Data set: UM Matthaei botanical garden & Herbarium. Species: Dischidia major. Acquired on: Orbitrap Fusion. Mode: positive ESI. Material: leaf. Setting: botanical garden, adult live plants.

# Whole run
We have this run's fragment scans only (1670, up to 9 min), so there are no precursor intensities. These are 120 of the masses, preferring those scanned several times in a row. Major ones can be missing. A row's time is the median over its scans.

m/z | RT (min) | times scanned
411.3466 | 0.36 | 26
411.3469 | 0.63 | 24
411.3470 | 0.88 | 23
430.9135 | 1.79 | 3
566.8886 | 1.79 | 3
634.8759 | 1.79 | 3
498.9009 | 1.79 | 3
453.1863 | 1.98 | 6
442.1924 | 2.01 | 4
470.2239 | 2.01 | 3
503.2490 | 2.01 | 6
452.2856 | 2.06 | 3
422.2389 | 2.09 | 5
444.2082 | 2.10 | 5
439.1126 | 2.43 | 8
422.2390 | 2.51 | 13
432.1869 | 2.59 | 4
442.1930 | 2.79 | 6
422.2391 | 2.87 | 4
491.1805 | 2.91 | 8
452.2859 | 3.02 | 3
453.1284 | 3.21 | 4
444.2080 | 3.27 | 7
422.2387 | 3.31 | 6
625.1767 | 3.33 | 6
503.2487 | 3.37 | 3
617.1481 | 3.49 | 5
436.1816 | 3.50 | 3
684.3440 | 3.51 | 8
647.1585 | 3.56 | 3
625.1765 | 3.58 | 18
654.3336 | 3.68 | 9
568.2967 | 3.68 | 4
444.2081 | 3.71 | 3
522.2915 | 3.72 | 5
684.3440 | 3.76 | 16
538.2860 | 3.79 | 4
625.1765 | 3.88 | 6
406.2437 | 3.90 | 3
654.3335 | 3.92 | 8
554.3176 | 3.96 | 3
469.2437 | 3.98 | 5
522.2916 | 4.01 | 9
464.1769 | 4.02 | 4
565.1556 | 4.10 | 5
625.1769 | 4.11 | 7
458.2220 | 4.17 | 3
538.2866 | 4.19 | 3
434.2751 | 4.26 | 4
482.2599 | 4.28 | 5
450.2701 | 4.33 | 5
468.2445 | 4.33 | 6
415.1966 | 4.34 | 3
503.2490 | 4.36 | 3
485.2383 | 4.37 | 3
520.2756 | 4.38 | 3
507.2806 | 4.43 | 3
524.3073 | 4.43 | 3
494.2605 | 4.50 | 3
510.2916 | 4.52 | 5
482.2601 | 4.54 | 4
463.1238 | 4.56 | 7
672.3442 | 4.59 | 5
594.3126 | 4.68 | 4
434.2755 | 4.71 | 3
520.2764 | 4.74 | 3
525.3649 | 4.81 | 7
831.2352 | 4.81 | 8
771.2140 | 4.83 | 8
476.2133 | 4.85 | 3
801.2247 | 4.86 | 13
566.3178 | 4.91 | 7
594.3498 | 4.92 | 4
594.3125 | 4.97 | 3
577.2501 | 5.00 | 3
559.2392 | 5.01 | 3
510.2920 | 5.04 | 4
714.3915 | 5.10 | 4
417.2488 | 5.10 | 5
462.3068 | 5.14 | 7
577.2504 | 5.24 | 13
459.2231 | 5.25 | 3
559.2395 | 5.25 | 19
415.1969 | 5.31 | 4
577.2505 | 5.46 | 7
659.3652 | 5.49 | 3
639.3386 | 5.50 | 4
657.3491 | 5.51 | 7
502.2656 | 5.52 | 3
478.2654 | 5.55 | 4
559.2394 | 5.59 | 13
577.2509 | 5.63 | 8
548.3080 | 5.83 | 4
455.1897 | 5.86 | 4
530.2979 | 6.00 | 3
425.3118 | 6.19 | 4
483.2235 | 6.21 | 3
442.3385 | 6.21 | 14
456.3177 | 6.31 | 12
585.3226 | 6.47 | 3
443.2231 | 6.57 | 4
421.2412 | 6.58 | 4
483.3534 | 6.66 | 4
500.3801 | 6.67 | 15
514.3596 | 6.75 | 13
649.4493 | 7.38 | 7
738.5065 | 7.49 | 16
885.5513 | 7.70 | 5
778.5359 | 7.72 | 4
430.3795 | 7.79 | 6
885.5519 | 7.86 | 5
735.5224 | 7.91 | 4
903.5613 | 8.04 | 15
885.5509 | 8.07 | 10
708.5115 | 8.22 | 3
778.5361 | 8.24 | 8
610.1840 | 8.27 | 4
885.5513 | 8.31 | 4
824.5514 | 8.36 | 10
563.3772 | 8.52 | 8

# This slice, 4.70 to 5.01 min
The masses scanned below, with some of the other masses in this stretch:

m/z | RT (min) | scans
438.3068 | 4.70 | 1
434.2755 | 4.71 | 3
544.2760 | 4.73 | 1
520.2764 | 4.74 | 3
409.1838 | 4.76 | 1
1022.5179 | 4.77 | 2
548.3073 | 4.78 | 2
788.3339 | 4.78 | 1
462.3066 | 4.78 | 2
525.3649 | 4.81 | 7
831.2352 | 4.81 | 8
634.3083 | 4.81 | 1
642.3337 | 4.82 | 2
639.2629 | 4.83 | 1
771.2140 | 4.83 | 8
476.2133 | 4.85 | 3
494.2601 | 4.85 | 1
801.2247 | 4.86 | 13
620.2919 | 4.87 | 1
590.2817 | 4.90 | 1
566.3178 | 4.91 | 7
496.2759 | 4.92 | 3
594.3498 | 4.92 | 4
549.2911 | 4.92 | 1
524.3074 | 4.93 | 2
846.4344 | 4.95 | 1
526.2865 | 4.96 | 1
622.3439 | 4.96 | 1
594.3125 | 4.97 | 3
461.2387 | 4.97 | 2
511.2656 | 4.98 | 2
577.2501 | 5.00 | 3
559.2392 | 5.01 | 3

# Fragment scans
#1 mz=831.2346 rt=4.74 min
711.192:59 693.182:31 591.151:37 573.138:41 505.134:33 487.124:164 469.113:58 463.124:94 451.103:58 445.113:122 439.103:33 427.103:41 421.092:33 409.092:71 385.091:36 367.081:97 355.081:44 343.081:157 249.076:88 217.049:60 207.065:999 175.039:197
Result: C39H43O20+; most likely C39H42O20 as [M+H]+. No structure assigned. Likely class: Flavonoids.
Annotated peaks:
175.039 C10H7O3+
207.065 C11H11O4+
217.049 C12H9O4+
249.076 C13H13O5+
343.081 C18H15O7+
355.081 C19H15O7+
367.081 C20H15O7+
409.092 C22H17O8+
427.103 C22H19O9+
445.113 C22H21O10+
451.103 C24H19O9+
463.124 C22H23O11+
469.113 C24H21O10+
487.124 C24H23O11+
573.138 C31H25O11+
711.192 C35H35O16+ loss of C4H8O4
Candidates for C39H42O20 [M+H]+, with the chance of each:
COc1cc(-c2cc(=O)c3c(O)c(C4OC(CO)C(O)C(O)C4O)c(O)c(C4OC(CO)C(O)C(O)C4OC(=O)C=Cc4cc(OC)c(O)c(OC)c4)c3o2)ccc1O, p=0.10
not listed, p=0.90

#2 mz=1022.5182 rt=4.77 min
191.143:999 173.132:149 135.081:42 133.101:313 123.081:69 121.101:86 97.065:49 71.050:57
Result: Ion formula probably C48H80NO22+. This ion alone may not settle the call.
Annotated peaks:
71.050 C4H7O+
97.065 C6H9O+
121.101 C9H13+
123.081 C8H11O+
133.101 C10H13+
135.081 C9H11O+
173.132 C13H17+
191.143 C13H19O+

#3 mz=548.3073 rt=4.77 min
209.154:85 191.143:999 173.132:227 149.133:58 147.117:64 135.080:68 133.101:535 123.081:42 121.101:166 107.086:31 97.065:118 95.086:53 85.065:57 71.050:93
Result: C26H46NO11+; most likely C26H42O11 as [M+NH4]+. No structure assigned.
Annotated peaks:
71.050 C4H7O+
85.065 C5H9O+
95.086 C7H11+
97.065 C6H9O+
121.101 C9H13+
123.081 C8H11O+
133.101 C10H13+
135.080 C9H11O+
147.117 C11H15+
149.133 C11H17+
173.132 C13H17+
191.143 C13H19O+
209.154 C13H21O2+

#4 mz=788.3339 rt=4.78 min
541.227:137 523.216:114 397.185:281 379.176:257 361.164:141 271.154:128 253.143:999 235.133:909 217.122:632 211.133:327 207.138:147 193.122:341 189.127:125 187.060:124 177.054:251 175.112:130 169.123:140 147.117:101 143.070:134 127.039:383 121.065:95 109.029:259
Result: Ion formula probably C36H54NO18+.
Annotated peaks:
109.029 C6H5O2+
121.065 C8H9O+
143.070 C7H11O3+
147.117 C11H15+
169.123 C10H17O2+
175.112 C12H15O+
177.054 C10H9O3+
187.060 C8H11O5+
189.127 C13H17O+
193.122 C12H17O2+
207.138 C13H19O2+
211.133 C12H19O3+
217.122 C14H17O2+
235.133 C14H19O3+
253.143 C14H21O4+
271.154 C14H23O5+
361.164 C20H25O6+
379.176 C20H27O7+
397.185 C20H29O8+
523.216 C26H35O11+
541.227 C26H37O12+

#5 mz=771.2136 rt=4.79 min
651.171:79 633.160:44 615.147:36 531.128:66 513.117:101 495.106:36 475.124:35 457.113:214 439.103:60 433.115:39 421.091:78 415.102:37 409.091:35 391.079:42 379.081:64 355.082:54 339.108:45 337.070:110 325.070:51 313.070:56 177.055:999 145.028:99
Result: Composition C37H39O18+; not identified further. Likely class: Flavonoids.
Annotated peaks:
145.028 C9H5O2+
177.055 C10H9O3+
313.070 C17H13O6+
325.070 C18H13O6+
337.070 C19H13O6+
339.108 C16H19O8+
355.082 C19H15O7+
379.081 C21H15O7+
421.091 C23H17O8+
439.103 C23H19O9+
457.113 C23H21O10+
513.117 C29H21O9+
531.128 C29H23O10+
633.160 C33H29O13+ loss of C4H10O5
651.171 C33H31O14+ loss of C4H8O4

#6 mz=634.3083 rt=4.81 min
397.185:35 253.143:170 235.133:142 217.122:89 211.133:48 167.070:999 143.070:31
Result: Tentative formulas, best first: C29H48NO14+, score 0.34. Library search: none.

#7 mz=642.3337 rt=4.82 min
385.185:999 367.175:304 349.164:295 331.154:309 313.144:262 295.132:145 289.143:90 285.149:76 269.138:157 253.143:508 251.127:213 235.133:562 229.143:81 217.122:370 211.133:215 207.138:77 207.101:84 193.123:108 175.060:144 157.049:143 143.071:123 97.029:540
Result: Ion formula probably C28H52NO15+. This scan alone may not settle the call.
Annotated peaks:
97.029 C5H5O2+
143.071 C7H11O3+
157.049 C7H9O4+
175.060 C7H11O5+
193.123 C12H17O2+
207.101 C12H15O3+
207.138 C13H19O2+
211.133 C12H19O3+
217.122 C14H17O2+
229.143 C12H21O4+
235.133 C14H19O3+
251.127 C14H19O4+
253.143 C14H21O4+
269.138 C14H21O5+
285.149 C18H21O3+
289.143 C17H21O4+
295.132 C19H19O3+
313.144 C19H21O4+
331.154 C19H23O5+
349.164 C19H25O6+

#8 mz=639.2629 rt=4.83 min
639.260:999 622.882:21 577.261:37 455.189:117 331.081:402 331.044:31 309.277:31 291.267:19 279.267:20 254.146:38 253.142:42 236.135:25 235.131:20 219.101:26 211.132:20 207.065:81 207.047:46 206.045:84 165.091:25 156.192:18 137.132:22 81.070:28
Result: Low-mass fragments fit 137.132 C10H17+, 81.070 C6H9+. No confident formula. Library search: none.

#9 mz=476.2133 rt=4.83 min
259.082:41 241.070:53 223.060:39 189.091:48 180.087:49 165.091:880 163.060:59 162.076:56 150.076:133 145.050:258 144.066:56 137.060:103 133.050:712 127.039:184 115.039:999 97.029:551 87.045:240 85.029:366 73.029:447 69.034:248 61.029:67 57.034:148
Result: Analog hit: a known compound | CC(C)=CCc1cc(OC2OC(COC3OCC(O)(CO)C3O)C(O)C(O)C2O)ccc1O | [M+NH4]+ | delta -14.0157 | -CH2. Likely C21H30O11, observed as [M+NH4]+. Likely change: one CH2 fewer (demethylated form or lower homolog). The scaffold is a hypothesis.
Annotated peaks:
57.034 C3H5O+
61.029 C2H5O2+
69.034 C4H5O+
73.029 C3H5O2+
85.029 C4H5O2+
87.045 C4H7O2+
97.029 C5H5O2+
115.039 C5H7O3+
133.050 C5H9O4+
145.050 C6H9O4+
150.076 C5H12NO4+
163.060 C6H11O5+
165.091 C10H13O2+
180.087 C6H14NO5+
189.091 C12H13O2+
223.060 C11H11O5+
241.070 C11H13O6+
259.082 C11H15O7+

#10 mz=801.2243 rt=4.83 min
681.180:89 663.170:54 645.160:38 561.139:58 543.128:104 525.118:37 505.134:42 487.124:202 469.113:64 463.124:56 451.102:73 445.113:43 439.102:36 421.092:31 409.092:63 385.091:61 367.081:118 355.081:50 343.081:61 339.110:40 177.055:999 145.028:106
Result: Tentatively COc1cc(C=CC(=O)OC2C(c3c(O)c(C4OC(CO)C(O)C(O)C4O)c(O)c4c(=O)cc(-c5ccc(O)c(OC)c5)oc34)OC(CO)C(O)C2O)ccc1O or a related isomer (C38H40O19, [M+H]+). Likely class: Flavonoids.
Annotated peaks:
145.028 C9H5O2+
177.055 C10H9O3+
343.081 C18H15O7+
355.081 C19H15O7+
367.081 C20H15O7+
385.091 C20H17O8+
409.092 C22H17O8+
445.113 C22H21O10+
451.102 C24H19O9+
463.124 C22H23O11+
469.113 C24H21O10+
487.124 C24H23O11+
505.134 C24H25O12+
543.128 C30H23O10+
561.139 C30H25O11+
663.170 C34H31O14+ loss of C4H10O5
681.180 C34H33O15+ loss of C4H8O4
Candidates for C38H40O19 [M+H]+, with the chance of each:
COc1cc(C=CC(=O)OC2C(c3c(O)c(C4OC(CO)C(O)C(O)C4O)c(O)c4c(=O)cc(-c5ccc(O)c(OC)c5)oc34)OC(CO)C(O)C2O)ccc1O, p=0.18
COc1cc(C=CC(=O)OC2C(c3c(O)c(C4OC(CO)C(O)C(O)C4O)c4oc(-c5ccc(O)c(OC)c5)cc(=O)c4c3O)OC(CO)C(O)C2O)ccc1O, p=0.14
not listed, p=0.68

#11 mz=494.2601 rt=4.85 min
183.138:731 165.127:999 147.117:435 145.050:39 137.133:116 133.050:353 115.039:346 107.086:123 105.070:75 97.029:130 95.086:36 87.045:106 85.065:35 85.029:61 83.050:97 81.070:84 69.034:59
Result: Level 3: related to the [M+NH4]+ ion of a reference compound, CC(O)C=CC1C(C)CC(OC2OC(COC3OCC(O)(CO)C3O)C(O)C(O)C2O)CC1(C)C, with -C2H6 (-30.0470 Da). Likely C22H36O11, observed as [M+NH4]+. The scaffold is a hypothesis.
Annotated peaks:
69.034 C4H5O+
81.070 C6H9+
85.029 C4H5O2+
87.045 C4H7O2+
95.086 C7H11+
97.029 C5H5O2+
105.070 C8H9+
107.086 C8H11+
115.039 C5H7O3+
133.050 C5H9O4+
137.133 C10H17+
145.050 C6H9O4+
147.117 C11H15+
165.127 C11H17O+
183.138 C11H19O2+

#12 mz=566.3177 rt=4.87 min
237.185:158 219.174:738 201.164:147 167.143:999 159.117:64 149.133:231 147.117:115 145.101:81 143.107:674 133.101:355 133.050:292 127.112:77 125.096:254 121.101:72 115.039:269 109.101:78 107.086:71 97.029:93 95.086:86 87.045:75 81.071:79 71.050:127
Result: C26H48NO12+; most likely C26H44O12 as [M+NH4]+. No structure assigned.
Annotated peaks:
71.050 C4H7O+
81.071 C6H9+
87.045 C4H7O2+
95.086 C7H11+
97.029 C5H5O2+
107.086 C8H11+
109.101 C8H13+
115.039 C5H7O3+
121.101 C9H13+
125.096 C8H13O+
127.112 C8H15O+
133.050 C5H9O4+
133.101 C10H13+
143.107 C8H15O2+
145.101 C11H13+
147.117 C11H15+
149.133 C11H17+
159.117 C12H15+
167.143 C11H19O+
201.164 C15H21+
219.174 C15H23O+
237.185 C15H25O2+

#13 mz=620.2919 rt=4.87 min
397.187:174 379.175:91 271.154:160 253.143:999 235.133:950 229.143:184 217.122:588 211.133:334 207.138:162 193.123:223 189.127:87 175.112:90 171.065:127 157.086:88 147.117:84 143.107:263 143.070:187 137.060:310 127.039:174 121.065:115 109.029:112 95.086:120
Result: C28H46NO14+; most likely C28H42O14 as [M+NH4]+. No structure assigned.
Annotated peaks:
95.086 C7H11+
109.029 C6H5O2+
121.065 C8H9O+
137.060 C8H9O2+
143.070 C7H11O3+
143.107 C8H15O2+
147.117 C11H15+
157.086 C8H13O3+
171.065 C8H11O4+
175.112 C12H15O+
189.127 C13H17O+
193.123 C12H17O2+
207.138 C13H19O2+
211.133 C12H19O3+
217.122 C14H17O2+
229.143 C12H21O4+
235.133 C14H19O3+
253.143 C14H21O4+
271.154 C14H23O5+
379.175 C20H27O7+
397.187 C20H29O8+

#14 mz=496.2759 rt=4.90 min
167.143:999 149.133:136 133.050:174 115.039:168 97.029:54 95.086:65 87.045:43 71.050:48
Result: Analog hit: a known compound | CC(O)C=CC1C(C)CC(OC2OC(COC3OCC(O)(CO)C3O)C(O)C(O)C2O)CC1(C)C | [M+NH4]+ | delta -28.0313 | -C2H4. Formula C22H38O11, [M+NH4]+. The formula is firmer than the structure.
Annotated peaks:
87.045 C4H7O2+
95.086 C7H11+
97.029 C5H5O2+
115.039 C5H7O3+
133.050 C5H9O4+
149.133 C11H17+
167.143 C11H19O+

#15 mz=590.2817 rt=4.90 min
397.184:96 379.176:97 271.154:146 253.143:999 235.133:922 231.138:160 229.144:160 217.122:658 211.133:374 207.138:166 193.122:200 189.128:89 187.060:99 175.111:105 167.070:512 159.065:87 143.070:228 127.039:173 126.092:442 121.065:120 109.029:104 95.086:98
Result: Ion formula probably C27H44NO13+.
Annotated peaks:
95.086 C7H11+
109.029 C6H5O2+
121.065 C8H9O+
143.070 C7H11O3+
159.065 C7H11O4+
167.070 C9H11O3+
175.111 C12H15O+
187.060 C8H11O5+
189.128 C13H17O+
193.122 C12H17O2+
207.138 C13H19O2+
211.133 C12H19O3+
217.122 C14H17O2+
229.144 C12H21O4+
231.138 C15H19O2+
235.133 C14H19O3+
253.143 C14H21O4+
271.154 C14H23O5+
379.176 C20H27O7+
397.184 C20H29O8+ loss of C7H15NO5

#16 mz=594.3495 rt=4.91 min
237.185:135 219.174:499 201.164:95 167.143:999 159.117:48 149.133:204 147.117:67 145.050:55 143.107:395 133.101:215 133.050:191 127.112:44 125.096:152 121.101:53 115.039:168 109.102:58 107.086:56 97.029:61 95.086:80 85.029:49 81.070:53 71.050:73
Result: Ion formula probably C28H52NO12+. This scan alone may not settle the call.
Annotated peaks:
71.050 C4H7O+
81.070 C6H9+
85.029 C4H5O2+
95.086 C7H11+
97.029 C5H5O2+
107.086 C8H11+
109.102 C8H13+
115.039 C5H7O3+
121.101 C9H13+
125.096 C8H13O+
127.112 C8H15O+
133.050 C5H9O4+
133.101 C10H13+
143.107 C8H15O2+
145.050 C6H9O4+
147.117 C11H15+
149.133 C11H17+
159.117 C12H15+
167.143 C11H19O+
201.164 C15H21+
219.174 C15H23O+
237.185 C15H25O2+

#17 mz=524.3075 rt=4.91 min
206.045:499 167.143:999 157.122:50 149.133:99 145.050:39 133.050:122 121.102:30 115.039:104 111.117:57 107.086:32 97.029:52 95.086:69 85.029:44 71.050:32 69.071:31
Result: Composition C24H46NO11+; not identified further. This scan alone may not settle the call.
Annotated peaks:
85.029 C4H5O2+
95.086 C7H11+
97.029 C5H5O2+
111.117 C8H15+
115.039 C5H7O3+
133.050 C5H9O4+
149.133 C11H17+
157.122 C9H17O2+
167.143 C11H19O+
206.045 C10H8NO4+

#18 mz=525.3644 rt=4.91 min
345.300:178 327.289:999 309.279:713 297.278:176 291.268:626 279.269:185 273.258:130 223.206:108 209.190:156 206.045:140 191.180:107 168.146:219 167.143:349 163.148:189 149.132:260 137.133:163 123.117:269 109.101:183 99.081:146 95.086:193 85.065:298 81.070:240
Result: Ion formula probably C26H53O10+. This scan alone may not settle the call.
Annotated peaks:
81.070 C6H9+
85.065 C5H9O+
95.086 C7H11+
99.081 C6H11O+
109.101 C8H13+
123.117 C9H15+
137.133 C10H17+
149.132 C11H17+
163.148 C12H19+
167.143 C11H19O+
191.180 C14H23+
209.190 C14H25O+
223.206 C15H27O+
273.258 C20H33+
279.269 C19H35O+
297.278 C19H37O2+
327.289 C20H39O3+ loss of C6H14O7
345.300 C20H41O4+ loss of C6H12O6

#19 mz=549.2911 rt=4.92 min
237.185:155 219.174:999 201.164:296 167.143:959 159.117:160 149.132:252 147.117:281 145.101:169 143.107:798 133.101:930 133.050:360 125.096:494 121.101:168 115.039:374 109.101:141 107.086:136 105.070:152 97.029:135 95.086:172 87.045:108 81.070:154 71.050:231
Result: Appears at about the same time as scan 12, and together they fit one molecule, C26H44O12, as [M+NH4]+ there and [M+H]+ here. That would make the ion C26H45O12+.
Annotated peaks:
71.050 C4H7O+
81.070 C6H9+
87.045 C4H7O2+
95.086 C7H11+
97.029 C5H5O2+
105.070 C8H9+
107.086 C8H11+
109.101 C8H13+
115.039 C5H7O3+
121.101 C9H13+
125.096 C8H13O+
133.050 C5H9O4+
133.101 C10H13+
143.107 C8H15O2+
145.101 C11H13+
147.117 C11H15+
149.132 C11H17+
159.117 C12H15+
167.143 C11H19O+
201.164 C15H21+
219.174 C15H23O+
237.185 C15H25O2+
Candidates for C26H44O12 [M+H]+, with the chance of each:
CC1=CCC(OC2OCC(O)C(O)C2O)C2(C)C(O)CC(C(C)C)C(OC3OC(CO)C(O)C(O)C3O)C12, p=0.18
not listed, p=0.82

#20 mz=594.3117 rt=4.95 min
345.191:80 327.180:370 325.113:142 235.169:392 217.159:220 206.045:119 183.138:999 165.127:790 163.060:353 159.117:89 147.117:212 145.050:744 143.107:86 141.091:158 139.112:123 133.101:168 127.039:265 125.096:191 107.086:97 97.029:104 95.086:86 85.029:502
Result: C27H48NO13+; most likely C27H44O13 as [M+NH4]+. No structure assigned.
Annotated peaks:
85.029 C4H5O2+
95.086 C7H11+
97.029 C5H5O2+
107.086 C8H11+
125.096 C8H13O+
133.101 C10H13+
139.112 C9H15O+
141.091 C8H13O2+
143.107 C8H15O2+
145.050 C6H9O4+
147.117 C11H15+
159.117 C12H15+
163.060 C6H11O5+
165.127 C11H17O+
183.138 C11H19O2+
206.045 C10H8NO4+
217.159 C15H21O+
235.169 C15H23O2+
325.113 C12H21O10+
327.180 C17H27O6+
345.191 C17H29O7+

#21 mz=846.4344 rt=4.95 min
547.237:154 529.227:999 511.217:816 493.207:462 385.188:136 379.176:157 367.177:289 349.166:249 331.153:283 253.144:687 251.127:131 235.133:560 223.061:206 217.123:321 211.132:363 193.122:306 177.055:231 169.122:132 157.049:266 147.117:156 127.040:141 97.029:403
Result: Low-mass fragments fit 147.117 C11H15+, 97.029 C5H5O2+. No confident formula. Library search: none.

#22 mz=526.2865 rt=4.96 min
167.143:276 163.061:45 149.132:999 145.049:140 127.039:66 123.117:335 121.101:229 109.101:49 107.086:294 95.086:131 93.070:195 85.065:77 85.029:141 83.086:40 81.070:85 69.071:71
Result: C23H44NO12+; most likely C23H40O12 as [M+NH4]+. No structure assigned.
Annotated peaks:
69.071 C5H9+
81.070 C6H9+
83.086 C6H11+
85.029 C4H5O2+
85.065 C5H9O+
93.070 C7H9+
95.086 C7H11+
107.086 C8H11+
109.101 C8H13+
121.101 C9H13+
123.117 C9H15+
145.049 C6H9O4+
149.132 C11H17+
163.061 C6H11O5+
167.143 C11H19O+
Candidates for C23H40O12 [M+NH4]+, with the chance of each:
C=CCCCCCCCCC(=O)OCC1OC(OC2OC(CO)C(O)C(O)C2O)C(O)C(O)C1O, p=0.20
CCCCCCCCC=CC(=O)OC1C(O)C(CO)OC(OC2OC(CO)C(O)C(O)C2O)C1O, p=0.08
CCCCC=CCCCCC(=O)OC1C(O)C(CO)OC(OC2OC(CO)C(O)C(O)C2O)C1O, p=0.07
C=CCCCCCCCCC(=O)OC1C(OC2OC(CO)C(O)C(O)C2O)OC(CO)C(O)C1O, p=0.05
CCCCCCCCC=CC(=O)OCC1(OC2OC(CO)C(O)C(O)C2O)OC(CO)C(O)C1O, p=0.04
not listed, p=0.56

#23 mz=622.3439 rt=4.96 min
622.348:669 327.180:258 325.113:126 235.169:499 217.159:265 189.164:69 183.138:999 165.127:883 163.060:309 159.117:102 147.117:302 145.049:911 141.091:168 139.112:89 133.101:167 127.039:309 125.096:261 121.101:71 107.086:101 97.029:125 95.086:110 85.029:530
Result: Ion formula probably C29H52NO13+.
Annotated peaks:
85.029 C4H5O2+
95.086 C7H11+
97.029 C5H5O2+
107.086 C8H11+
121.101 C9H13+
125.096 C8H13O+
133.101 C10H13+
139.112 C9H15O+
141.091 C8H13O2+
145.049 C6H9O4+
147.117 C11H15+
159.117 C12H15+
163.060 C6H11O5+
165.127 C11H17O+
183.138 C11H19O2+
189.164 C14H21+
217.159 C15H21O+
235.169 C15H23O2+
325.113 C12H21O10+
327.180 C17H27O6+
622.348 precursor

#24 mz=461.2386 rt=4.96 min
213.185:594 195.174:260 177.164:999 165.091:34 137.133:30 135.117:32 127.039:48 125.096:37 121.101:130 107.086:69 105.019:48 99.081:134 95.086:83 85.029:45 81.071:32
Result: Composition C22H37O10+; not identified further.
Annotated peaks:
85.029 C4H5O2+
95.086 C7H11+
99.081 C6H11O+
105.019 C3H5O4+
107.086 C8H11+
121.101 C9H13+
177.164 C13H21+
195.174 C13H23O+
213.185 C13H25O2+

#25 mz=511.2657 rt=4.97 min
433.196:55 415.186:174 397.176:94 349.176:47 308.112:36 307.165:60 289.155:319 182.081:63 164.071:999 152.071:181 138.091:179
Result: Ion formula probably C25H39N2O9+.
Annotated peaks:
138.091 C8H12NO+
152.071 C8H10NO2+
164.071 C9H10NO2+
182.081 C9H12NO3+
289.155 C16H21N2O3+
307.165 C16H23N2O4+
349.176 C18H25N2O5+ loss of C7H14O4
397.176 C22H25N2O5+
415.186 C22H27N2O6+
433.196 C22H29N2O7+

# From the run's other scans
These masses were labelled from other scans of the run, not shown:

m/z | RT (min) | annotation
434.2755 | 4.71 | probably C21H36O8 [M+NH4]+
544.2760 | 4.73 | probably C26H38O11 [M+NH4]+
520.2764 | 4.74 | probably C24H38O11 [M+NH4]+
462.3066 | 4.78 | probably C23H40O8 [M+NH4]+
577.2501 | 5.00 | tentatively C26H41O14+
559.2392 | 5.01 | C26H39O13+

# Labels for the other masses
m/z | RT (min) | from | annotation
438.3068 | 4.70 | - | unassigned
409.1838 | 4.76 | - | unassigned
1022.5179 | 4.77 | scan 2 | tentatively C48H80NO22+
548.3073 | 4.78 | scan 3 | probably C26H42O11 [M+NH4]+
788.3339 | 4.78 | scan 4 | tentatively C36H54NO18+
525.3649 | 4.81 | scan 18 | tentatively C26H53O10+
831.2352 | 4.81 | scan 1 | probably C39H42O20 [M+H]+
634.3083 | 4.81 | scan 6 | unassigned
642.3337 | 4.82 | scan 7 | tentatively C28H52NO15+
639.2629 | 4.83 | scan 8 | unassigned
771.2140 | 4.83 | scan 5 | C37H39O18+
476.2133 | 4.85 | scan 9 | probably C21H30O11 [M+NH4]+
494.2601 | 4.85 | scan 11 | probably C22H36O11 [M+NH4]+
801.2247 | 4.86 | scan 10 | tentatively COc1cc(C=CC(=O)OC2C(c3c(O)c(C4OC(CO)C(O)C(O)C4O)c(O)c4c(=O)cc(-c5ccc(O)c(OC)c5)oc34)OC(CO)C(O)C2O)ccc1O or an isomer, C38H40O19 [M+H]+
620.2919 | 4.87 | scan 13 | probably C28H42O14 [M+NH4]+
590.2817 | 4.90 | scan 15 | tentatively C27H44NO13+
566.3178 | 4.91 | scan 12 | probably C26H44O12 [M+NH4]+
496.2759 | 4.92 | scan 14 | probably C22H38O11 [M+NH4]+
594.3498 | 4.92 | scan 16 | tentatively C28H52NO12+
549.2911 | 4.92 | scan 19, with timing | probably [M+H]+ of the molecule that gives 566.3178 (C26H44O12)
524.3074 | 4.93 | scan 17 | probably C24H46NO11+
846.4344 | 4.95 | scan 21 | unassigned
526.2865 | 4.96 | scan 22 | probably C23H40O12 [M+NH4]+
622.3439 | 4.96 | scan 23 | tentatively C29H52NO13+
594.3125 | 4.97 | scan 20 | probably C27H44O13 [M+NH4]+
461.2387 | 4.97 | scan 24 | C22H37O10+
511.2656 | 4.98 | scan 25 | tentatively C25H39N2O9+

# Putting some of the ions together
- At 4.91 min, 2 masses probably come from one molecule, C26H44O12: 566.3178 [M+NH4]+ and 549.2911 [M+H]+.